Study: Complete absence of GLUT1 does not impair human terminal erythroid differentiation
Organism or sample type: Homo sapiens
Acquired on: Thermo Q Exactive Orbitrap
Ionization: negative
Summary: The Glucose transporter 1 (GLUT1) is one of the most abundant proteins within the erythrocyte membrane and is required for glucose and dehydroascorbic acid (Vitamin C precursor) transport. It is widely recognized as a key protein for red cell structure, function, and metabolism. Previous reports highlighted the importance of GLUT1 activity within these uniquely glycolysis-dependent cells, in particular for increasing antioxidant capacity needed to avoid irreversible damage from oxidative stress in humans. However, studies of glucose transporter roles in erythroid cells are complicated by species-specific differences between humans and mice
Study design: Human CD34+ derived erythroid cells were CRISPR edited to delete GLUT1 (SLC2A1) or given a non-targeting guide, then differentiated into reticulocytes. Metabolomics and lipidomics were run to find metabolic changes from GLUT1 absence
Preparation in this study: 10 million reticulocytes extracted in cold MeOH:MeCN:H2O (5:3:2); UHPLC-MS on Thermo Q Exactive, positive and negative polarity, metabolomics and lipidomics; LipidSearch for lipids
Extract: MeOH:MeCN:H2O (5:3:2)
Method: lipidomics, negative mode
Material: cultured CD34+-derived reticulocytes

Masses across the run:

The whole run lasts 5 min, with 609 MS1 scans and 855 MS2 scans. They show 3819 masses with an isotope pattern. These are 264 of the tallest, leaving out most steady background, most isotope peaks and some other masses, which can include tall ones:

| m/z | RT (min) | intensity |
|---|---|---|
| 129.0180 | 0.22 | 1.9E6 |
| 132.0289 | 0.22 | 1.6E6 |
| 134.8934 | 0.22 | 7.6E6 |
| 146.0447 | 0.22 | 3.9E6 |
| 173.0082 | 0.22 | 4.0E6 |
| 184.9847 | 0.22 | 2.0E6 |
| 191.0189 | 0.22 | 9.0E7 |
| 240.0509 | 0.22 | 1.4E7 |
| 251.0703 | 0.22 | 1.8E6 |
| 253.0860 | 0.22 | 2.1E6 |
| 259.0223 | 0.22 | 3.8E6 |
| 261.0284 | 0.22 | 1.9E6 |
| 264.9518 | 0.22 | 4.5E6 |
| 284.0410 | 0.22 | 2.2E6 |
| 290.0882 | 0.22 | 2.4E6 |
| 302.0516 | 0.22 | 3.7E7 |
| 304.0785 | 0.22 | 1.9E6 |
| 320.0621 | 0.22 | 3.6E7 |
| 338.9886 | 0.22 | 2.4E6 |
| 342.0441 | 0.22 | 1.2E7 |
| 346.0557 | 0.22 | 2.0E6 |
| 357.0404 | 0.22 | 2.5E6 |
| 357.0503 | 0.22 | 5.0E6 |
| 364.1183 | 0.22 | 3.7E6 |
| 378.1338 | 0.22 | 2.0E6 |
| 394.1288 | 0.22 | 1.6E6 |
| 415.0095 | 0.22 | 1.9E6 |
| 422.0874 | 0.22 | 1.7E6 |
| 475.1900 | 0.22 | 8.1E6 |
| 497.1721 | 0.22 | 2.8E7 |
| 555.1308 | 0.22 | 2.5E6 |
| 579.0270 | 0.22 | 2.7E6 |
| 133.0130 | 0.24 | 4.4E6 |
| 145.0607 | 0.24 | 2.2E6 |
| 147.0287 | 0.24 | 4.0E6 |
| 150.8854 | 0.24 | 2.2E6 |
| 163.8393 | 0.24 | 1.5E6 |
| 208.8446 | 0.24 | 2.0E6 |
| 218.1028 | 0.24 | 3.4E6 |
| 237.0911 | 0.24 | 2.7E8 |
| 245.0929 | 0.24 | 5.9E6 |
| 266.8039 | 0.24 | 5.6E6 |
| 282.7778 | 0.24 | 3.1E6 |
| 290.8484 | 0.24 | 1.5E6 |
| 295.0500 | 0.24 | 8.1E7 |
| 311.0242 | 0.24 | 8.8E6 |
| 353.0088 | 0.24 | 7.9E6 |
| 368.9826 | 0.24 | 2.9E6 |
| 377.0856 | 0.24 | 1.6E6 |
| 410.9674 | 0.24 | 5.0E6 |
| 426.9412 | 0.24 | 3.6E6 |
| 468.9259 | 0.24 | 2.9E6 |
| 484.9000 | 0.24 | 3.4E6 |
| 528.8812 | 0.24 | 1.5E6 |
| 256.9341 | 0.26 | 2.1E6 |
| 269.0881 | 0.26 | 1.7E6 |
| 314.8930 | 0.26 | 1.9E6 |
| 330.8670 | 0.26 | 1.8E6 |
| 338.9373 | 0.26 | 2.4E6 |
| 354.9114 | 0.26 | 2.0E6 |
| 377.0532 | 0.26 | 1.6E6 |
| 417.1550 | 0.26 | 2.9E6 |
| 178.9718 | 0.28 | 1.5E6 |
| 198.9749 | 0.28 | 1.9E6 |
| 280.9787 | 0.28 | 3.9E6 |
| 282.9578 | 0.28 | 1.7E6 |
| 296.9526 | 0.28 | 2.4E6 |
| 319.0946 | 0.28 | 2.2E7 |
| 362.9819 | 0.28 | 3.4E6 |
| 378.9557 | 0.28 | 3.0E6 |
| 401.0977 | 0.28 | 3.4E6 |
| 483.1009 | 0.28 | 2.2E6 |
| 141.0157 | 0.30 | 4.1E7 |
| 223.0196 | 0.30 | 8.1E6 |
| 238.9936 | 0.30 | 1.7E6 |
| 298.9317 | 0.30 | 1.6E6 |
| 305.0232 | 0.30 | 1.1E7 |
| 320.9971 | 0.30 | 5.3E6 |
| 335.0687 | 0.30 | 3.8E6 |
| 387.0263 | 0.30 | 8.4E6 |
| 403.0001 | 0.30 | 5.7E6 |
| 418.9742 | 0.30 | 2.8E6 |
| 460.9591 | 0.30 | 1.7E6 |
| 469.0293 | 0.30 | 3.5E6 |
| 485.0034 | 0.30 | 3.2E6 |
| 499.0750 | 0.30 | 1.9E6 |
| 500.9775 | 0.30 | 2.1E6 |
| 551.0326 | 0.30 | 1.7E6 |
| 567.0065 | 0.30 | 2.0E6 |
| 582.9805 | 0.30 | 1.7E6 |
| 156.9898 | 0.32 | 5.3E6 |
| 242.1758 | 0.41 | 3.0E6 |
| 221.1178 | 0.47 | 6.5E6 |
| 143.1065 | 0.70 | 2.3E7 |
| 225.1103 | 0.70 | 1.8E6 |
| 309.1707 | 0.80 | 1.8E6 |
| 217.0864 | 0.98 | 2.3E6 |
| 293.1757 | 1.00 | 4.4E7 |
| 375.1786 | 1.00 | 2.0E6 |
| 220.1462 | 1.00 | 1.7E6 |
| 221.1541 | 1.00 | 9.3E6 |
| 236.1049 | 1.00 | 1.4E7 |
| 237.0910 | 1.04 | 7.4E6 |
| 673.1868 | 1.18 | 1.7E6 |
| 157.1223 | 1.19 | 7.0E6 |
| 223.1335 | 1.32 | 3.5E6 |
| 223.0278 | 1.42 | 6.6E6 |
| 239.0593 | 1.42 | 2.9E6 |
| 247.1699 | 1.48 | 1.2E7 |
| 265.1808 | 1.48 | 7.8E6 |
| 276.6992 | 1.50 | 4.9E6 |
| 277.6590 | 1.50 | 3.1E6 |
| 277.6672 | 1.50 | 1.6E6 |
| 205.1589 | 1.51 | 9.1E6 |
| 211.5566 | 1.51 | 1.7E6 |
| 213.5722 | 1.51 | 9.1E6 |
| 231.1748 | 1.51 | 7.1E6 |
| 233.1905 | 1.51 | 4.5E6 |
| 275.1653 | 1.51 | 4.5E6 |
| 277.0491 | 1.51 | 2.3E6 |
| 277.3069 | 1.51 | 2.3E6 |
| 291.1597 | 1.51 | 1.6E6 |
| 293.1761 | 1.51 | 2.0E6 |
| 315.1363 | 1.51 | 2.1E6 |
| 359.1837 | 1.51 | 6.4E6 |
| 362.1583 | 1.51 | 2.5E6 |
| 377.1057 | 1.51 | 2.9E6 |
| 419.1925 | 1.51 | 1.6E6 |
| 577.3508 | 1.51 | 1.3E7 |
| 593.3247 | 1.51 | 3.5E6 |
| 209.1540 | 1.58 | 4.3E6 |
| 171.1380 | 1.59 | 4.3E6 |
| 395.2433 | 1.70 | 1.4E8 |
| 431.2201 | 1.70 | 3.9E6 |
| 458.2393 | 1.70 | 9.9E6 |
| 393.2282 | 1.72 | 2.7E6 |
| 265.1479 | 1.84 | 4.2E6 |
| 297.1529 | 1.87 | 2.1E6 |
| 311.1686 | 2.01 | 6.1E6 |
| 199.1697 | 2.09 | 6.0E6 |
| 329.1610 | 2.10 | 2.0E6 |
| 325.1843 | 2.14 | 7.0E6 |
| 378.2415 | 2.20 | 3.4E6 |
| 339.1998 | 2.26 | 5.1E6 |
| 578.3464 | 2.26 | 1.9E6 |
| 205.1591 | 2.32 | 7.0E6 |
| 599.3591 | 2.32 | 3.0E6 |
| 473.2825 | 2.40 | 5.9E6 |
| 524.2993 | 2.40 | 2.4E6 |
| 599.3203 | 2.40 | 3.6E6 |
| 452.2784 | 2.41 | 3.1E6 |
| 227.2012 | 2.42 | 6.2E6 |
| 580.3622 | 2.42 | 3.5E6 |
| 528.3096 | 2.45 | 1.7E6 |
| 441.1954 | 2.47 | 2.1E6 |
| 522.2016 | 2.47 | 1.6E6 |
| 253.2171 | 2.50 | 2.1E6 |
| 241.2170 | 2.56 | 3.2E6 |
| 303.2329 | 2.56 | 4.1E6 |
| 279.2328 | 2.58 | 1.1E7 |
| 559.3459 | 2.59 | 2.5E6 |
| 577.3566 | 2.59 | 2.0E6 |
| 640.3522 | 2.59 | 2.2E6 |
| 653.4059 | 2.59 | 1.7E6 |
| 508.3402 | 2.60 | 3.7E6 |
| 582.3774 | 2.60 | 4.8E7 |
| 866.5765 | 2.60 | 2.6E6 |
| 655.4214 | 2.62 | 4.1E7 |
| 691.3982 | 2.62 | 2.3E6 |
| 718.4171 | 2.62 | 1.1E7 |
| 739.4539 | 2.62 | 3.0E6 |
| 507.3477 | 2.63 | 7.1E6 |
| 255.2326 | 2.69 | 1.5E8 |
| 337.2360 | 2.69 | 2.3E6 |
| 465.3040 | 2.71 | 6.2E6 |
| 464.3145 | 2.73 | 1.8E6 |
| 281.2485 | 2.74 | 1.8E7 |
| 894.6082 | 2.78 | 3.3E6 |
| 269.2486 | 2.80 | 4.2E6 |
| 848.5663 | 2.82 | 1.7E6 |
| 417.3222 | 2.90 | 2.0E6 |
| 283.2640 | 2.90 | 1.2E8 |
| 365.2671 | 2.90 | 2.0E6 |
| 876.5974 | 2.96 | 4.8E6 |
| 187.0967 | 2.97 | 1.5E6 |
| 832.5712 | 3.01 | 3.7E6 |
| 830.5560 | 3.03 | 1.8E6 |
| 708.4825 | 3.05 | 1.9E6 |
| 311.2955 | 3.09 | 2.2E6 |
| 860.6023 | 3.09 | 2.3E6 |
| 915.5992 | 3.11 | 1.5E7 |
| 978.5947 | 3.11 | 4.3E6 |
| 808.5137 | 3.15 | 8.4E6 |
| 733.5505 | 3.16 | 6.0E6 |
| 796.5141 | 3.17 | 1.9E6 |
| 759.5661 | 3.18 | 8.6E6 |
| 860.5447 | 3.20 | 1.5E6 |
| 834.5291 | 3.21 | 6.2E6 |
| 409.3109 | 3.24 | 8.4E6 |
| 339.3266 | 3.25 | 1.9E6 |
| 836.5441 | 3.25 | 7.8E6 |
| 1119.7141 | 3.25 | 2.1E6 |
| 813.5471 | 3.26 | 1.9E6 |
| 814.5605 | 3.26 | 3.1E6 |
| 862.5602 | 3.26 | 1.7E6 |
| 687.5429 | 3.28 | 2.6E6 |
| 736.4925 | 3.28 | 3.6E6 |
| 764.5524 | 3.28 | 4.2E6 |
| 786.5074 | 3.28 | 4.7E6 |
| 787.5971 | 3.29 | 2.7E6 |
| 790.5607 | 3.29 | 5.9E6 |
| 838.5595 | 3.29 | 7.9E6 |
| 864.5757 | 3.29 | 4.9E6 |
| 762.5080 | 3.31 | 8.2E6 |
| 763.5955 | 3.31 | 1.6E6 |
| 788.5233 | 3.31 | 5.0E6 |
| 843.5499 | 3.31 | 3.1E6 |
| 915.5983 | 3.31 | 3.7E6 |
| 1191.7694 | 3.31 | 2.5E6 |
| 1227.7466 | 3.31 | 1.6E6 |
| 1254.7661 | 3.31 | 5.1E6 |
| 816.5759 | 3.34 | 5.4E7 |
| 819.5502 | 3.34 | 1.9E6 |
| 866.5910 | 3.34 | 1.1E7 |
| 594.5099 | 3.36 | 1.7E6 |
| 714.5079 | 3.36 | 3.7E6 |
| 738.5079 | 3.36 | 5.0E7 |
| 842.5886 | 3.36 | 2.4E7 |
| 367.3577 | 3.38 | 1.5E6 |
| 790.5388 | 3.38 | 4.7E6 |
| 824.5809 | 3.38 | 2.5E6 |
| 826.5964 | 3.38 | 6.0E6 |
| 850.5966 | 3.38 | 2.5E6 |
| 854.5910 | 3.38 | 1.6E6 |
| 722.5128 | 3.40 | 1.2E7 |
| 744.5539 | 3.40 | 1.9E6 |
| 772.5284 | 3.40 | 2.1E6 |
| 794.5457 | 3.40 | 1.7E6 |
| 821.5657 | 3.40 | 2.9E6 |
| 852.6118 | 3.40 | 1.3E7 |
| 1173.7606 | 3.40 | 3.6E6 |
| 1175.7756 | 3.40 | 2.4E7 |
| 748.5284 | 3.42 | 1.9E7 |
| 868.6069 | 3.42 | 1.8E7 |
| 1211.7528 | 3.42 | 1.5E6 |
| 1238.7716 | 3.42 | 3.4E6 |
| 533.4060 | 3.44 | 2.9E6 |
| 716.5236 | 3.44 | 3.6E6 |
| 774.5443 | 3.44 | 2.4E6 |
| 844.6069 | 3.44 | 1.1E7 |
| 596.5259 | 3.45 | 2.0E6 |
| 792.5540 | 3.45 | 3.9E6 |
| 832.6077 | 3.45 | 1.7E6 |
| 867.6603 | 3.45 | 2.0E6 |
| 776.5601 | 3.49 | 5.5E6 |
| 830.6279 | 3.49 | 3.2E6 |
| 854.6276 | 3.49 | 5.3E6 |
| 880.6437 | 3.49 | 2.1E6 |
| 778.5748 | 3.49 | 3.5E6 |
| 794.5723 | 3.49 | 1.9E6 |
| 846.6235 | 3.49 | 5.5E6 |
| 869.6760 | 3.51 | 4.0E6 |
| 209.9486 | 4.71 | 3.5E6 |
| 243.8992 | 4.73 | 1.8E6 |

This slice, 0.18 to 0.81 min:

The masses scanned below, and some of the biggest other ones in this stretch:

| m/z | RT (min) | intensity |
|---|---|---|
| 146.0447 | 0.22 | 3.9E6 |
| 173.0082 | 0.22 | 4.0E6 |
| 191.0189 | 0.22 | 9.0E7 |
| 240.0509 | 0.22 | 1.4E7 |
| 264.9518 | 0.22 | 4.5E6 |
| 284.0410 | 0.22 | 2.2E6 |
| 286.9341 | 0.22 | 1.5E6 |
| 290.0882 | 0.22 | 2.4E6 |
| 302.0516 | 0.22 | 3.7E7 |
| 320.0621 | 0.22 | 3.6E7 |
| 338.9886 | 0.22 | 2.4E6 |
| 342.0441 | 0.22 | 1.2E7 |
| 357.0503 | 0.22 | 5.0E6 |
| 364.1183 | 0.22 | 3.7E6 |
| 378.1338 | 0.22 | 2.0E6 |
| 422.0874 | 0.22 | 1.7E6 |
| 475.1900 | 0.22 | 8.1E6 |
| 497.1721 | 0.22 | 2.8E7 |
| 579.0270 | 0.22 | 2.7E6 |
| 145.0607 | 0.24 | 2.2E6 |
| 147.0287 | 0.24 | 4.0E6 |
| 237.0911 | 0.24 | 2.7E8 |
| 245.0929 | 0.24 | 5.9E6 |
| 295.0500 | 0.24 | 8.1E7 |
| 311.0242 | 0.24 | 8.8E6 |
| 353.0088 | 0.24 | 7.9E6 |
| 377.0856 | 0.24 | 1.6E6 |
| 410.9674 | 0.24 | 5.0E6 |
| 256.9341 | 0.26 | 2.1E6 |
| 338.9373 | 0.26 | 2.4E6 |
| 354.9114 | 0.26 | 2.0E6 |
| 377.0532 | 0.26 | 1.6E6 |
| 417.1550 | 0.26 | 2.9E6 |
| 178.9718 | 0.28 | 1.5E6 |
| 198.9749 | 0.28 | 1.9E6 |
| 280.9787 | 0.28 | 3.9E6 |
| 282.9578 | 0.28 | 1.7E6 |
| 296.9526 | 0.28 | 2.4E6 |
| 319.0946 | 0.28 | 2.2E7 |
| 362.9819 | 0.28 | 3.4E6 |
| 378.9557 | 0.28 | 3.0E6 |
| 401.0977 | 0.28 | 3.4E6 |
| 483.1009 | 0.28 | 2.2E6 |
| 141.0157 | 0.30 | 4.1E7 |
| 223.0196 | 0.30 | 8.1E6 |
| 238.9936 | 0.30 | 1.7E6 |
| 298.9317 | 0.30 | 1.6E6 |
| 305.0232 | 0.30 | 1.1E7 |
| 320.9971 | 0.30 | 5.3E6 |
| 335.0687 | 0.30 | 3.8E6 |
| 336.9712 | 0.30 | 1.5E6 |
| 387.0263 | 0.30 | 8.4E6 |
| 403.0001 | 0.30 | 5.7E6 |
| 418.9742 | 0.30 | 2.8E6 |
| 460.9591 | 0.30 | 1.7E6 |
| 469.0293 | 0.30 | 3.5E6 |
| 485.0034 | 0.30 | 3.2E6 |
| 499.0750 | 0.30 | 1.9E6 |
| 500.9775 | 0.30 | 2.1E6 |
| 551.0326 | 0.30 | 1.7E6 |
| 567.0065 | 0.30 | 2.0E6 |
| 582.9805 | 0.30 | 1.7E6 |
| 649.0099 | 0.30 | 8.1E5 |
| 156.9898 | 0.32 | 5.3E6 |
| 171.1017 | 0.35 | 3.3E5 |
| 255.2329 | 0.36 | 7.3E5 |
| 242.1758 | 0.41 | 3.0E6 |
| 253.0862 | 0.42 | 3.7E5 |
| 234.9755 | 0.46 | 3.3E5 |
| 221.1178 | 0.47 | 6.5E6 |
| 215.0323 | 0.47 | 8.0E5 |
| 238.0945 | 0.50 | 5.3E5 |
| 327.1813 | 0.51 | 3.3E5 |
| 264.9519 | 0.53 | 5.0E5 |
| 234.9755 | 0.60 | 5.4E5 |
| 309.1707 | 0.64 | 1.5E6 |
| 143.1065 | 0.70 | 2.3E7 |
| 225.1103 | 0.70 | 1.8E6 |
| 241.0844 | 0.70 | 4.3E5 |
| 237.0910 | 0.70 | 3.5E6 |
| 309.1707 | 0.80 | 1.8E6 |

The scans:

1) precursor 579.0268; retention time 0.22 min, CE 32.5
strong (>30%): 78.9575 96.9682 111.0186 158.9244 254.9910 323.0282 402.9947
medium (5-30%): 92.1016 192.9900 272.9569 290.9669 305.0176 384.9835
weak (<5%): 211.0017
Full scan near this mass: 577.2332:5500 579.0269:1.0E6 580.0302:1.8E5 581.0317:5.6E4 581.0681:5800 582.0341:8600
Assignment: C15H22N2O18P2, seen as [M-H]-. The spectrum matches Uridine 5'-diphosphoglucuronic acid, O=C(O)C1OC(OP(=O)(O)OP(=O)(O)OCC2OC(n3ccc(=O)[nH]c3=O)C(O)C2O)C(O)C(O)C1O (MSI level 2). No standard was run, so an isomer is possible. Class: Nucleosides, nucleotides, and analogues / Pyrimidine nucleotides.
Peak assignments:
- 111.0186 = C4H3N2O2-
- 192.9900 = C5H6O6P-
- 254.9910 = C6H8O9P-
- 290.9669 = C5H9O10P2-
- 402.9947 = C9H13N2O12P2-

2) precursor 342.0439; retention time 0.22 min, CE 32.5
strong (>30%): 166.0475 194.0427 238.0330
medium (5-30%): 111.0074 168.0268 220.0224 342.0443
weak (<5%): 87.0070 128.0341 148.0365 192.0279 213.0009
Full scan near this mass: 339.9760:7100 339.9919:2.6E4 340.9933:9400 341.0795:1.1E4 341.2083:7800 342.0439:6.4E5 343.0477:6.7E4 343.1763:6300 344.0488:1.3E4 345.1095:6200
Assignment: Likely formula C11H15NO10 ([M+Na-2H]-, ion C11H13NNaO10-). Confidence 0.93. Class: Carboxylic acids and derivatives. This ion alone may not settle the call.
Peak assignments:
- 111.0074 = C5H3O3-
- 166.0475 = C6H9NNaO3-
- 168.0268 = C5H7NNaO4-
- 194.0427 = C7H9NNaO4-
- 220.0224 = C8H7NNaO5-
- 238.0330 = C8H9NNaO6-
- 342.0443 = C11H13NNaO10- precursor

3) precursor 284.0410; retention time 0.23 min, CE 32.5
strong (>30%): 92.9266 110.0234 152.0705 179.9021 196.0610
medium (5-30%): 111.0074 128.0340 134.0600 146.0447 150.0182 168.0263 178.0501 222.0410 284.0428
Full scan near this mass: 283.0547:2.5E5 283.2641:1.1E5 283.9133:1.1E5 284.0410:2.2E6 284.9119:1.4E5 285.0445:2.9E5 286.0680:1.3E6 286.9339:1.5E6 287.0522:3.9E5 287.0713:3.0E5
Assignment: Ion formula C11H10NO8-; adduct and structure open. This ion alone may not settle the call. Confidence 0.96.
Peak assignments:
- 110.0234 = C5H4NO2-
- 111.0074 = C5H3O3-
- 128.0340 = C5H6NO3-
- 134.0600 = C8H8NO-
- 150.0182 = C7H4NO3-
- 152.0705 = C8H10NO2-
- 178.0501 = C9H8NO3-
- 196.0610 = C9H10NO4- (C2O4 lost)
- 284.0428 = C11H10NO8- precursor

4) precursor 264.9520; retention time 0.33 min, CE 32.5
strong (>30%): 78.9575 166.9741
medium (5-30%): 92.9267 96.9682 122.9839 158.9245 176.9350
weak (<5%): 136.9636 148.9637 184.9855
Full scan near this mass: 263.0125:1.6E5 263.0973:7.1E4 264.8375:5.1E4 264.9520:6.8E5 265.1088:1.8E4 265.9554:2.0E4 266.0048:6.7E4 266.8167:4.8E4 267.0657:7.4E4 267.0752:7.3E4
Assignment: [M-H]- of 2,3-bisphospho-D-glycerate (C3H8O10P2); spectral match. O=C(O)C(COP(=O)(O)O)OP(=O)(O)O. Class: Organic oxygen compounds > Organooxygen compounds.
Peak assignments:
- 158.9245 = HO6P2-
- 166.9741 = C3H4O6P- (H3PO4 lost)
- 176.9350 = H3O7P2- (C3H4O3 lost)
- 184.9855 = C3H6O7P- (HPO3 lost)

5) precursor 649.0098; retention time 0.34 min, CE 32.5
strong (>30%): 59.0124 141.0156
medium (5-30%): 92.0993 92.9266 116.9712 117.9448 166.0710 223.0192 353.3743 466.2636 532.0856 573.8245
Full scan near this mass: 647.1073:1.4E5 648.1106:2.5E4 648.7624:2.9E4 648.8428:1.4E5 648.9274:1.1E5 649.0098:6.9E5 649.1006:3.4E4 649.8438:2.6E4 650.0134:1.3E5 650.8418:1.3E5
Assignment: Reads as salt cluster ion (C16H24O16Na6K-). Confidence 0.71.

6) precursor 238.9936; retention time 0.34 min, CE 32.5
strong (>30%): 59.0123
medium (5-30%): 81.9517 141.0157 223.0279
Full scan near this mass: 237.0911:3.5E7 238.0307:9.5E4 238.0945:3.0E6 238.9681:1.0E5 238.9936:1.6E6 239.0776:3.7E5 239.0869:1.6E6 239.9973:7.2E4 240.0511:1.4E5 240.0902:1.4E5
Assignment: Reads as salt cluster ion (C4H9O8PNa-). Confidence 0.97. The spectrum may be mixed.

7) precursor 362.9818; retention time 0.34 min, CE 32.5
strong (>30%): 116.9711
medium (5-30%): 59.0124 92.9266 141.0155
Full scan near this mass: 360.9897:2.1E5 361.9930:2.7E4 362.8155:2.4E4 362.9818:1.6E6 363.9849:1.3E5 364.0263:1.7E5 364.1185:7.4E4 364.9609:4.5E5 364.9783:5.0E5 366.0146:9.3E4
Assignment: Reads as salt cluster ion (C8H12O8ClNa4-). Confidence 0.97.

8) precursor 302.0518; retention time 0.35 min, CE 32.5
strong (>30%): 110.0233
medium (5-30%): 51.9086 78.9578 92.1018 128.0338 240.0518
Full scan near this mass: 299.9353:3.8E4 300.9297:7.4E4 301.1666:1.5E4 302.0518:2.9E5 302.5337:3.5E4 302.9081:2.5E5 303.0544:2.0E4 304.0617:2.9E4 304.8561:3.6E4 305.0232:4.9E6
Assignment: Ion formula probably C11H12NO9-. This ion alone may not settle the call.

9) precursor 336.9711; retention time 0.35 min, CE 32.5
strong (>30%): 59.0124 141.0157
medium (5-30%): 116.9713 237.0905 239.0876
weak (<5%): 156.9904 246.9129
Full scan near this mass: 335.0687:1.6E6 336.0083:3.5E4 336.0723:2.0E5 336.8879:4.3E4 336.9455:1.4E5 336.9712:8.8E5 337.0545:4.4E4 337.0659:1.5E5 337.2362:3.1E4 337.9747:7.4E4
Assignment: Reads as salt cluster ion (C8H12O8NaK2-). Confidence 0.82.

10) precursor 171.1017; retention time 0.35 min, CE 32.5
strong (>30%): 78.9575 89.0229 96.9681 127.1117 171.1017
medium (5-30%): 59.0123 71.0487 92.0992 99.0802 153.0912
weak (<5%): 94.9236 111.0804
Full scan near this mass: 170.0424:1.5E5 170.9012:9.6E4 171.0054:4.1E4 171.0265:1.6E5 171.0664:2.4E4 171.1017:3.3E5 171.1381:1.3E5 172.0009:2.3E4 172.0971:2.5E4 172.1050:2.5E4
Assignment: Likely formula C9H16O3 ([M-H]-, ion C9H15O3-). Some main peaks are unassigned, so the spectrum may be mixed. The spectrum may be mixed.

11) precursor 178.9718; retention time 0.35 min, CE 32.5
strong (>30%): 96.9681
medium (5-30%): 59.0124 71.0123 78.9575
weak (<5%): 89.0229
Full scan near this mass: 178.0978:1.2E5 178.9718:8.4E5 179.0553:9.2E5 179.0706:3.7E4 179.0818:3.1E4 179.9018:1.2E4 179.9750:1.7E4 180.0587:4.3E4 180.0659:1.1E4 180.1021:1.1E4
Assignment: Reads as salt cluster ion (C2H5O6PNa-). Confidence 0.96. The spectrum may be mixed.

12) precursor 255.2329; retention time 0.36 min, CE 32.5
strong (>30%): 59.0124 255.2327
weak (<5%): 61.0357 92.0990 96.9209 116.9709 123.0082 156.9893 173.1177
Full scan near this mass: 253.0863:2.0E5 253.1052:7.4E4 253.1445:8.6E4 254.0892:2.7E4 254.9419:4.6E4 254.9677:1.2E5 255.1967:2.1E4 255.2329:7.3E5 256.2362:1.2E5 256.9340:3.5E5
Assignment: Ion formula probably C16H31O2-. A better scan would help confirm this.

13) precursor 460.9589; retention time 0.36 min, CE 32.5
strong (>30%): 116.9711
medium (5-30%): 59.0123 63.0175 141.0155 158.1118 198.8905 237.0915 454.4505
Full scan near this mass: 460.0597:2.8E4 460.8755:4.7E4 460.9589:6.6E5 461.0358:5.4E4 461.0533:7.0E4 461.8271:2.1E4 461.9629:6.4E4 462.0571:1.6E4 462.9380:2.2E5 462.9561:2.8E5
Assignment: Reads as inorganic or metal-containing ion. Confidence 0.80.

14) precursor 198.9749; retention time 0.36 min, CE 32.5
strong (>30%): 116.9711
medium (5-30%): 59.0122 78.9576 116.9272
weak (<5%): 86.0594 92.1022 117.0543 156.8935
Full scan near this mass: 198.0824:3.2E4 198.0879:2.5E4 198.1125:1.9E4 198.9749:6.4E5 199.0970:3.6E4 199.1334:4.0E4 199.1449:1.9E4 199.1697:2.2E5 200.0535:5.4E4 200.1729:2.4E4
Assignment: Reads as inorganic or metal-containing ion. Confidence 0.80.

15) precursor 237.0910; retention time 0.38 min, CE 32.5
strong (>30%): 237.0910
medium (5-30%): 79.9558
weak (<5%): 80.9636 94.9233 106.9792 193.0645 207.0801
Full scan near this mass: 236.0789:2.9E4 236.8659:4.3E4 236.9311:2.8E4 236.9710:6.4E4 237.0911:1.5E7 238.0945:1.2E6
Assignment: Ion formula C8H17N2O4S-; adduct and structure open. A better scan would help confirm this.

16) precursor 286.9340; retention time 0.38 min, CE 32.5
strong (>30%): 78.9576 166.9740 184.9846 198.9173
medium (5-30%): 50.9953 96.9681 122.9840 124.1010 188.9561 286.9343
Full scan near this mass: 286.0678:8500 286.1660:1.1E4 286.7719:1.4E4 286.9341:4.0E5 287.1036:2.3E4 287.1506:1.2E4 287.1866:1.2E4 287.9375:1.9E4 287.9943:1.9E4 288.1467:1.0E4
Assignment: Appears at about the same time as scan 4, and the two masses fit one molecule, C3H8O10P2, as [M-H]- there and [M+Na-2H]- here. The ion is then C3H6NaO10P2-.

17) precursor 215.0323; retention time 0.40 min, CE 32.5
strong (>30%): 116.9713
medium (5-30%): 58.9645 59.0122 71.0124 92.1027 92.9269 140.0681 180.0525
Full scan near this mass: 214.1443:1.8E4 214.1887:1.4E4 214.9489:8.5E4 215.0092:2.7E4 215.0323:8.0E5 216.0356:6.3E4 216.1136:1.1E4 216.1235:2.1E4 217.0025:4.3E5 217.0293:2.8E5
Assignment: Reads as inorganic or metal-containing ion. A better scan would help confirm this. Confidence 0.78.

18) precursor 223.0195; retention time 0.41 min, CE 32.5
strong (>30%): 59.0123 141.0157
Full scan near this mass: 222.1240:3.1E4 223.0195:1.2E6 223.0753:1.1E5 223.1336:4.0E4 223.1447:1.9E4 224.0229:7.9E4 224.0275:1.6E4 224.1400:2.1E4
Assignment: Reads as salt cluster ion (C6H9O6Na2-). Confidence 0.97.

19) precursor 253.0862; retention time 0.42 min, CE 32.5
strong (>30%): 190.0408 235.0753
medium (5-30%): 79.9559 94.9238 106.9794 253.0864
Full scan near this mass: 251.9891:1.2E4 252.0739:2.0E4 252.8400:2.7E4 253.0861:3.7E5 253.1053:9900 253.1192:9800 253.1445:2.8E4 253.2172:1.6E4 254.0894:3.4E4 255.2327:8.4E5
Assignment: Tentative formulas, best first: C8H17N2O5S-, score 0.67. Top candidate: [M-H]- of C8H18N2O5S. Precursor loses H2O to 235.0753.

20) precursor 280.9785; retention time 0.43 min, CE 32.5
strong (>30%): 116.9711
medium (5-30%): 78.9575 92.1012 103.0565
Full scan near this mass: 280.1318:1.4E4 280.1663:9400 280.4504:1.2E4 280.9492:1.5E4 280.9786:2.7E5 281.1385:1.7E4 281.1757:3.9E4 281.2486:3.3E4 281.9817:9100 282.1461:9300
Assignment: Reads as inorganic or metal-containing ion. Confidence 0.80.

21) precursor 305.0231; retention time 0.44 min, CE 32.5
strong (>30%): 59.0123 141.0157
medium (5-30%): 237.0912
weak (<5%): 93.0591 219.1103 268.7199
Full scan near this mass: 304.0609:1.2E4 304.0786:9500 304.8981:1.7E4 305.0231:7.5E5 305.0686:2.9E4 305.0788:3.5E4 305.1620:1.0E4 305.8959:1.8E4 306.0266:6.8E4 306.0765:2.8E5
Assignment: Reads as salt cluster ion (C8H12O8Na3-). Confidence 0.96.

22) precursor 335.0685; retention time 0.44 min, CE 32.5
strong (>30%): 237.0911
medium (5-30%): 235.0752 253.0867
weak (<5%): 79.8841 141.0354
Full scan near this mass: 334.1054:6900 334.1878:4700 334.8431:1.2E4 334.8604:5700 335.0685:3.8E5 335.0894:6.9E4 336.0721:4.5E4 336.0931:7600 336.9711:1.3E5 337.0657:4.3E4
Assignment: Tentative formulas, best first: C16H16O6P-, score 0.78. Top candidate: [M-H]- of C16H17O6P. Under C16H16O6P-: assigned product ions: 253.0867 C16H13O3-, 237.0911 C16H13O2-, 235.0752 C16H11O2-. Precursor loses H3PO4 to 237.0911.

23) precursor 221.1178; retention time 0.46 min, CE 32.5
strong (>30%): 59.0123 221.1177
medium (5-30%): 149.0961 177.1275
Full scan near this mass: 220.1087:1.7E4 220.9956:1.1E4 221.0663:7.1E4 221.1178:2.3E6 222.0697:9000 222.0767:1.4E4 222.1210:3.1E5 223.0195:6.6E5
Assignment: Likely formula C13H18O3 ([M-H]-, ion C13H17O3-).

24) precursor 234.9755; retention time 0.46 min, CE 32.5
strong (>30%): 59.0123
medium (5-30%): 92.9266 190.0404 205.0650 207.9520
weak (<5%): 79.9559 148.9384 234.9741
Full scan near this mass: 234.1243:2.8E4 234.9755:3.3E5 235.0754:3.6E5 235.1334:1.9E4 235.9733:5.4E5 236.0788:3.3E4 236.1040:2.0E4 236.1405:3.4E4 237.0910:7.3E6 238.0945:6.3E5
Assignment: Reads as inorganic or metal-containing ion. A better scan would help confirm this. Confidence 0.78. The spectrum may be mixed.

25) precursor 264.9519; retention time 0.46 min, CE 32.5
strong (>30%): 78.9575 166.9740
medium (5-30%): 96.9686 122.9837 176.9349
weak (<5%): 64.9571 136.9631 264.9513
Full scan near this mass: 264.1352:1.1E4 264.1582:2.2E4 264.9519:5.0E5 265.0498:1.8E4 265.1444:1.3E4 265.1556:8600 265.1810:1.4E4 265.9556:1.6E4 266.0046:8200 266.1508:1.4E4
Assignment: [M-H]- of C3H8O10P2, probably 2,3-Bisphosphoglyceric acid, O=C(O)C(COP(=O)(O)O)OP(=O)(O)O. Confidence 0.81. Class: Organooxygen compounds.
Possible structures for C3H8O10P2 [M-H]- (probability):
- 0.81 2,3-Bisphosphoglyceric acid, O=C(O)C(COP(=O)(O)O)OP(=O)(O)O
- 0.03 O=C(O)C(CO)OP(=O)(O)OP(=O)(O)O
- 0.16 none of these
Peak assignments:
- 96.9686 = H2O4P- dihydrogen phosphate
- 166.9740 = C3H4O6P- (H3PO4 lost)
- 176.9349 = H3O7P2- (C3H4O3 lost)
- 264.9513 = C3H7O10P2- precursor

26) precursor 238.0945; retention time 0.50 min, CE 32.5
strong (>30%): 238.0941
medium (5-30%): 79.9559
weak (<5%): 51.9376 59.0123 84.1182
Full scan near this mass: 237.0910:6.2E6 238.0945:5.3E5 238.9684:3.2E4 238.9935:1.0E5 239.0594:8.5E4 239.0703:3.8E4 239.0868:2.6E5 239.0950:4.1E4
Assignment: Ion formula probably C8H17N2O4S-. What was isolated is the M+1 isotope of that ion.

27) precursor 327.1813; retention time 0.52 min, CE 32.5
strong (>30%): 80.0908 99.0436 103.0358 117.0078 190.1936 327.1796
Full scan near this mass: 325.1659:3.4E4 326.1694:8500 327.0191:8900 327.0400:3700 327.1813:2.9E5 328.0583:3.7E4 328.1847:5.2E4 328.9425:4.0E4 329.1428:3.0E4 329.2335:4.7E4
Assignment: Ion formula probably C17H27O6-. A better scan would help confirm this. Some main peaks are unassigned, so the spectrum may be mixed.

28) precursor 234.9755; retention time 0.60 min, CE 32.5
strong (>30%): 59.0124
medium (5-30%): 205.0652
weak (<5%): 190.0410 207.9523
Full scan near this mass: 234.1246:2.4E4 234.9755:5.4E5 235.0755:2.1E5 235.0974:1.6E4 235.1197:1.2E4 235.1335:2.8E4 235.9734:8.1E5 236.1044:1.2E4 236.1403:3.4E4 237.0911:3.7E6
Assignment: Reads as inorganic or metal-containing ion. A better scan would help confirm this. Confidence 0.78.

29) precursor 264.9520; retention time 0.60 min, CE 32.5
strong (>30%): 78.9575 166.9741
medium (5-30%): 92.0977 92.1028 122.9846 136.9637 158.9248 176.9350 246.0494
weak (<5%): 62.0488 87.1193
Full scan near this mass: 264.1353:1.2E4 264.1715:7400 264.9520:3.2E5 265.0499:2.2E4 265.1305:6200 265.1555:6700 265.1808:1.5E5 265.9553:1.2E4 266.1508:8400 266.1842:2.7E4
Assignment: [M-H]- of C3H8O10P2, probably 2,3-Bisphosphoglyceric acid, O=C(O)C(COP(=O)(O)O)OP(=O)(O)O. Confidence 0.80. Class: Organooxygen compounds.
Possible structures for C3H8O10P2 [M-H]- (probability):
- 0.80 2,3-Bisphosphoglyceric acid, O=C(O)C(COP(=O)(O)O)OP(=O)(O)O
- 0.03 O=C(O)C(CO)OP(=O)(O)OP(=O)(O)O
- 0.17 none of these
Peak assignments:
- 122.9846 = C2H4O4P-
- 136.9637 = C2H2O5P-
- 158.9248 = HO6P2-
- 166.9741 = C3H4O6P- (H3PO4 lost)
- 176.9350 = H3O7P2- (C3H4O3 lost)

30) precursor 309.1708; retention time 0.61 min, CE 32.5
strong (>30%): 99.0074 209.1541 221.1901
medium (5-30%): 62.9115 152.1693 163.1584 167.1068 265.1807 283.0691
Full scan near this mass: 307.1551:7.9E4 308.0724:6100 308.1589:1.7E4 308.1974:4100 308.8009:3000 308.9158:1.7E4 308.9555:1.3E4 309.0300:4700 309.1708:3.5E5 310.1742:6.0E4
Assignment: Ion formula C17H25O5-; adduct and structure open. Confidence 0.95.
Peak assignments:
- 167.1068 = C10H15O2-
- 209.1541 = C13H21O2-
- 221.1901 = C15H25O- (C2O4 lost)
- 265.1807 = C16H25O3- (CO2 lost)

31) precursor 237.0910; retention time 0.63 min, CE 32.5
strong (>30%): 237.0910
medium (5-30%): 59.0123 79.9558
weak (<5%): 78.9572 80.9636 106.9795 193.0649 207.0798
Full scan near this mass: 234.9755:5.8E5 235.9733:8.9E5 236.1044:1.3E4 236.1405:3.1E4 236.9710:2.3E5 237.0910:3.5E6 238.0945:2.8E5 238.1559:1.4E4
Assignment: [M-H]- of C8H18N2O4S, probably 4-(2-Hydroxyethyl)-1-piperazineethanesulfonic acid, O=S(=O)(O)CCN1CCN(CCO)CC1.

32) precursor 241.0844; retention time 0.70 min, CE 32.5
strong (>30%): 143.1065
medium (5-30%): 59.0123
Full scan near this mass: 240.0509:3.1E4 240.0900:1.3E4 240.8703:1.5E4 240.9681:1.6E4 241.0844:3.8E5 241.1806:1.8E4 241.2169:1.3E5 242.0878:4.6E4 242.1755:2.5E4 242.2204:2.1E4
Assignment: Ion formula probably C8H18O6P-. Confidence 0.63.
Peak assignments:
- 143.1065 = C8H15O2- (H3PO4 lost)

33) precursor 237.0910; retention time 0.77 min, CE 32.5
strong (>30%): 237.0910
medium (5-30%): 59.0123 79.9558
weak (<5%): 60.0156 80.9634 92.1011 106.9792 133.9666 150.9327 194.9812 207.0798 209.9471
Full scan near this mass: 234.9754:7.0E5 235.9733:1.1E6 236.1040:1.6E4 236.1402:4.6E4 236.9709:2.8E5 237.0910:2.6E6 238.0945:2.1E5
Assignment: [M-H]- of C8H18N2O4S, probably 4-(2-Hydroxyethyl)-1-piperazineethanesulfonic acid, O=S(=O)(O)CCN1CCN(CCO)CC1.

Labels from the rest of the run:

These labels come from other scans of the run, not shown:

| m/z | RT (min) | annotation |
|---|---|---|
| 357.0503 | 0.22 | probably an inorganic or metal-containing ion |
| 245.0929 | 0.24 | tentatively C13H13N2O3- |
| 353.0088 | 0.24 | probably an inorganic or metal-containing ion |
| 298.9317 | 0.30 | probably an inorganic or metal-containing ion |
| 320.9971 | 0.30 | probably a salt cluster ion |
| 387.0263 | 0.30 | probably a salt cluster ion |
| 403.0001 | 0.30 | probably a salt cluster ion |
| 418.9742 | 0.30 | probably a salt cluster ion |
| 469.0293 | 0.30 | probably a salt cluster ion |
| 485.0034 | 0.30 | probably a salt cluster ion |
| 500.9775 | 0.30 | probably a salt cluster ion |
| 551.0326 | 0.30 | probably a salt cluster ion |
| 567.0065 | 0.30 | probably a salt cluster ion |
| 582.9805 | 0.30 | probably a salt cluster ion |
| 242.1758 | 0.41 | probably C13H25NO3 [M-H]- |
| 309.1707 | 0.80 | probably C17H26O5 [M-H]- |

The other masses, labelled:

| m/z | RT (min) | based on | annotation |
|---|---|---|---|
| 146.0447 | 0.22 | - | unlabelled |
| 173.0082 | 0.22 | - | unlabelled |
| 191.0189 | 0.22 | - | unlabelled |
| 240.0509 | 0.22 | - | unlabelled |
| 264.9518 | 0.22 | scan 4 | putatively 2,3-bisphospho-D-glycerate, C3H8O10P2 [M-H]- |
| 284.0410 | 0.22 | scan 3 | probably C11H10NO8- |
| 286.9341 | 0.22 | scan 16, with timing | probably [M+Na-2H]- of the molecule that gives 264.9518 (putatively 2,3-bisphospho-D-glycerate) |
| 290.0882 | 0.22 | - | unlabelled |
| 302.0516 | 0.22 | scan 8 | tentatively C11H12NO9- |
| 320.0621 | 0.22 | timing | probably [M-H]- of the molecule that gives 342.0441 (C11H15NO10) |
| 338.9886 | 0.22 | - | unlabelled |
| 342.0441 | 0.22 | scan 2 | probably C11H15NO10 [M+Na-2H]- |
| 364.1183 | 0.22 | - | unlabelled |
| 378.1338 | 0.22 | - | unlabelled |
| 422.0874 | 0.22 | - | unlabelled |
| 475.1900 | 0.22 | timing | probably [2M-H]- of the molecule that gives 237.0911 (C8H18N2O4S) |
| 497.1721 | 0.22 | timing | probably [2M+Na-2H]- of the molecule that gives 237.0911 (C8H18N2O4S) |
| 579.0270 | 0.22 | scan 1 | putatively Uridine 5'-diphosphoglucuronic acid or an isomer, C15H22N2O18P2 [M-H]- |
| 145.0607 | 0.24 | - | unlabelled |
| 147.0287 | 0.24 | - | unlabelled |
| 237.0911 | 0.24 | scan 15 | probably C8H17N2O4S-, which with 475.1900 and 497.1721 fits [M-H]- of C8H18N2O4S |
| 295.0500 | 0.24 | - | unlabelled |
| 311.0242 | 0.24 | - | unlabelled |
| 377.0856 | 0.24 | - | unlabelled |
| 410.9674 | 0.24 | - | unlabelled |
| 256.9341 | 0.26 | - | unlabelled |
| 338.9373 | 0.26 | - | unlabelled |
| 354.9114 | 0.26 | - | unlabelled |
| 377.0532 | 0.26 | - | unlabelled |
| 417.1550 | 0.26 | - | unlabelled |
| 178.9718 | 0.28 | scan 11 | probably a salt cluster ion |
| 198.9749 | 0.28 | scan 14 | probably an inorganic or metal-containing ion |
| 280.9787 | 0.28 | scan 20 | probably an inorganic or metal-containing ion |
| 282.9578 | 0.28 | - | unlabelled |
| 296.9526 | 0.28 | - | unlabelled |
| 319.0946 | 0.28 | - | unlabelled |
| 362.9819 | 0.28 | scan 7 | probably a salt cluster ion |
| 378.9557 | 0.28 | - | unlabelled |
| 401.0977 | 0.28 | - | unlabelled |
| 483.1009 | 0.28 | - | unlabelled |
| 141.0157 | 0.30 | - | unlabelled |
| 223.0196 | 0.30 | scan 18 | probably a salt cluster ion |
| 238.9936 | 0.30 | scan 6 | probably a salt cluster ion |
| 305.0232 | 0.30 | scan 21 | probably a salt cluster ion |
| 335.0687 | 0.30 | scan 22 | unlabelled |
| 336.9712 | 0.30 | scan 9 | probably a salt cluster ion |
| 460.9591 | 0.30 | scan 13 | probably an inorganic or metal-containing ion |
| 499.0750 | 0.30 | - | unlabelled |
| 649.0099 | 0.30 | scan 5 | probably a salt cluster ion |
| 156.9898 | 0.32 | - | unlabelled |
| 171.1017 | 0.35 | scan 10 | probably C9H16O3 [M-H]- (the spectrum may be mixed) |
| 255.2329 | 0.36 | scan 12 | tentatively C16H31O2- |
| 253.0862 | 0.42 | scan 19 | unlabelled |
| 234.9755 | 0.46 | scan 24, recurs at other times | probably an inorganic or metal-containing ion (perhaps background, or a peak's tail) |
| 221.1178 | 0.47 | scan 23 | probably C13H18O3 [M-H]- |
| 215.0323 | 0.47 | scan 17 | probably an inorganic or metal-containing ion |
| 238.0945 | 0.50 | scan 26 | perhaps an isotope peak of C8H17N2O4S- |
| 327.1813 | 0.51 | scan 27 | tentatively C17H27O6- (the spectrum may be mixed) |
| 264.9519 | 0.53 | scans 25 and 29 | likely 2,3-Bisphosphoglyceric acid, C3H8O10P2 [M-H]- |
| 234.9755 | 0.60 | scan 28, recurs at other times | probably an inorganic or metal-containing ion (perhaps background, or a peak's tail) |
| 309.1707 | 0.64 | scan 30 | C17H25O5- |
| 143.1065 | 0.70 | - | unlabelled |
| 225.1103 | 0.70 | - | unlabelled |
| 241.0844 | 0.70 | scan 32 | tentatively C8H18O6P- |
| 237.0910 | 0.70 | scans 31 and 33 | likely 4-(2-Hydroxyethyl)-1-piperazineethanesulfonic acid, C8H18N2O4S [M-H]-, usually a lab contaminant |

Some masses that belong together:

- At 0.22 min, 2 masses probably come from one molecule, putatively 2,3-bisphospho-D-glycerate (C3H8O10P2): 264.9518 [M-H]- and 286.9341 [M+Na-2H]-.
- At 0.22 min, 2 masses probably come from one molecule, C11H15NO10: 342.0441 [M+Na-2H]- and 320.0621 [M-H]-.
- At 0.24 min, 3 masses probably come from one molecule, C8H18N2O4S: 237.0911 [M-H]-, 475.1900 [2M-H]- and 497.1721 [2M+Na-2H]-.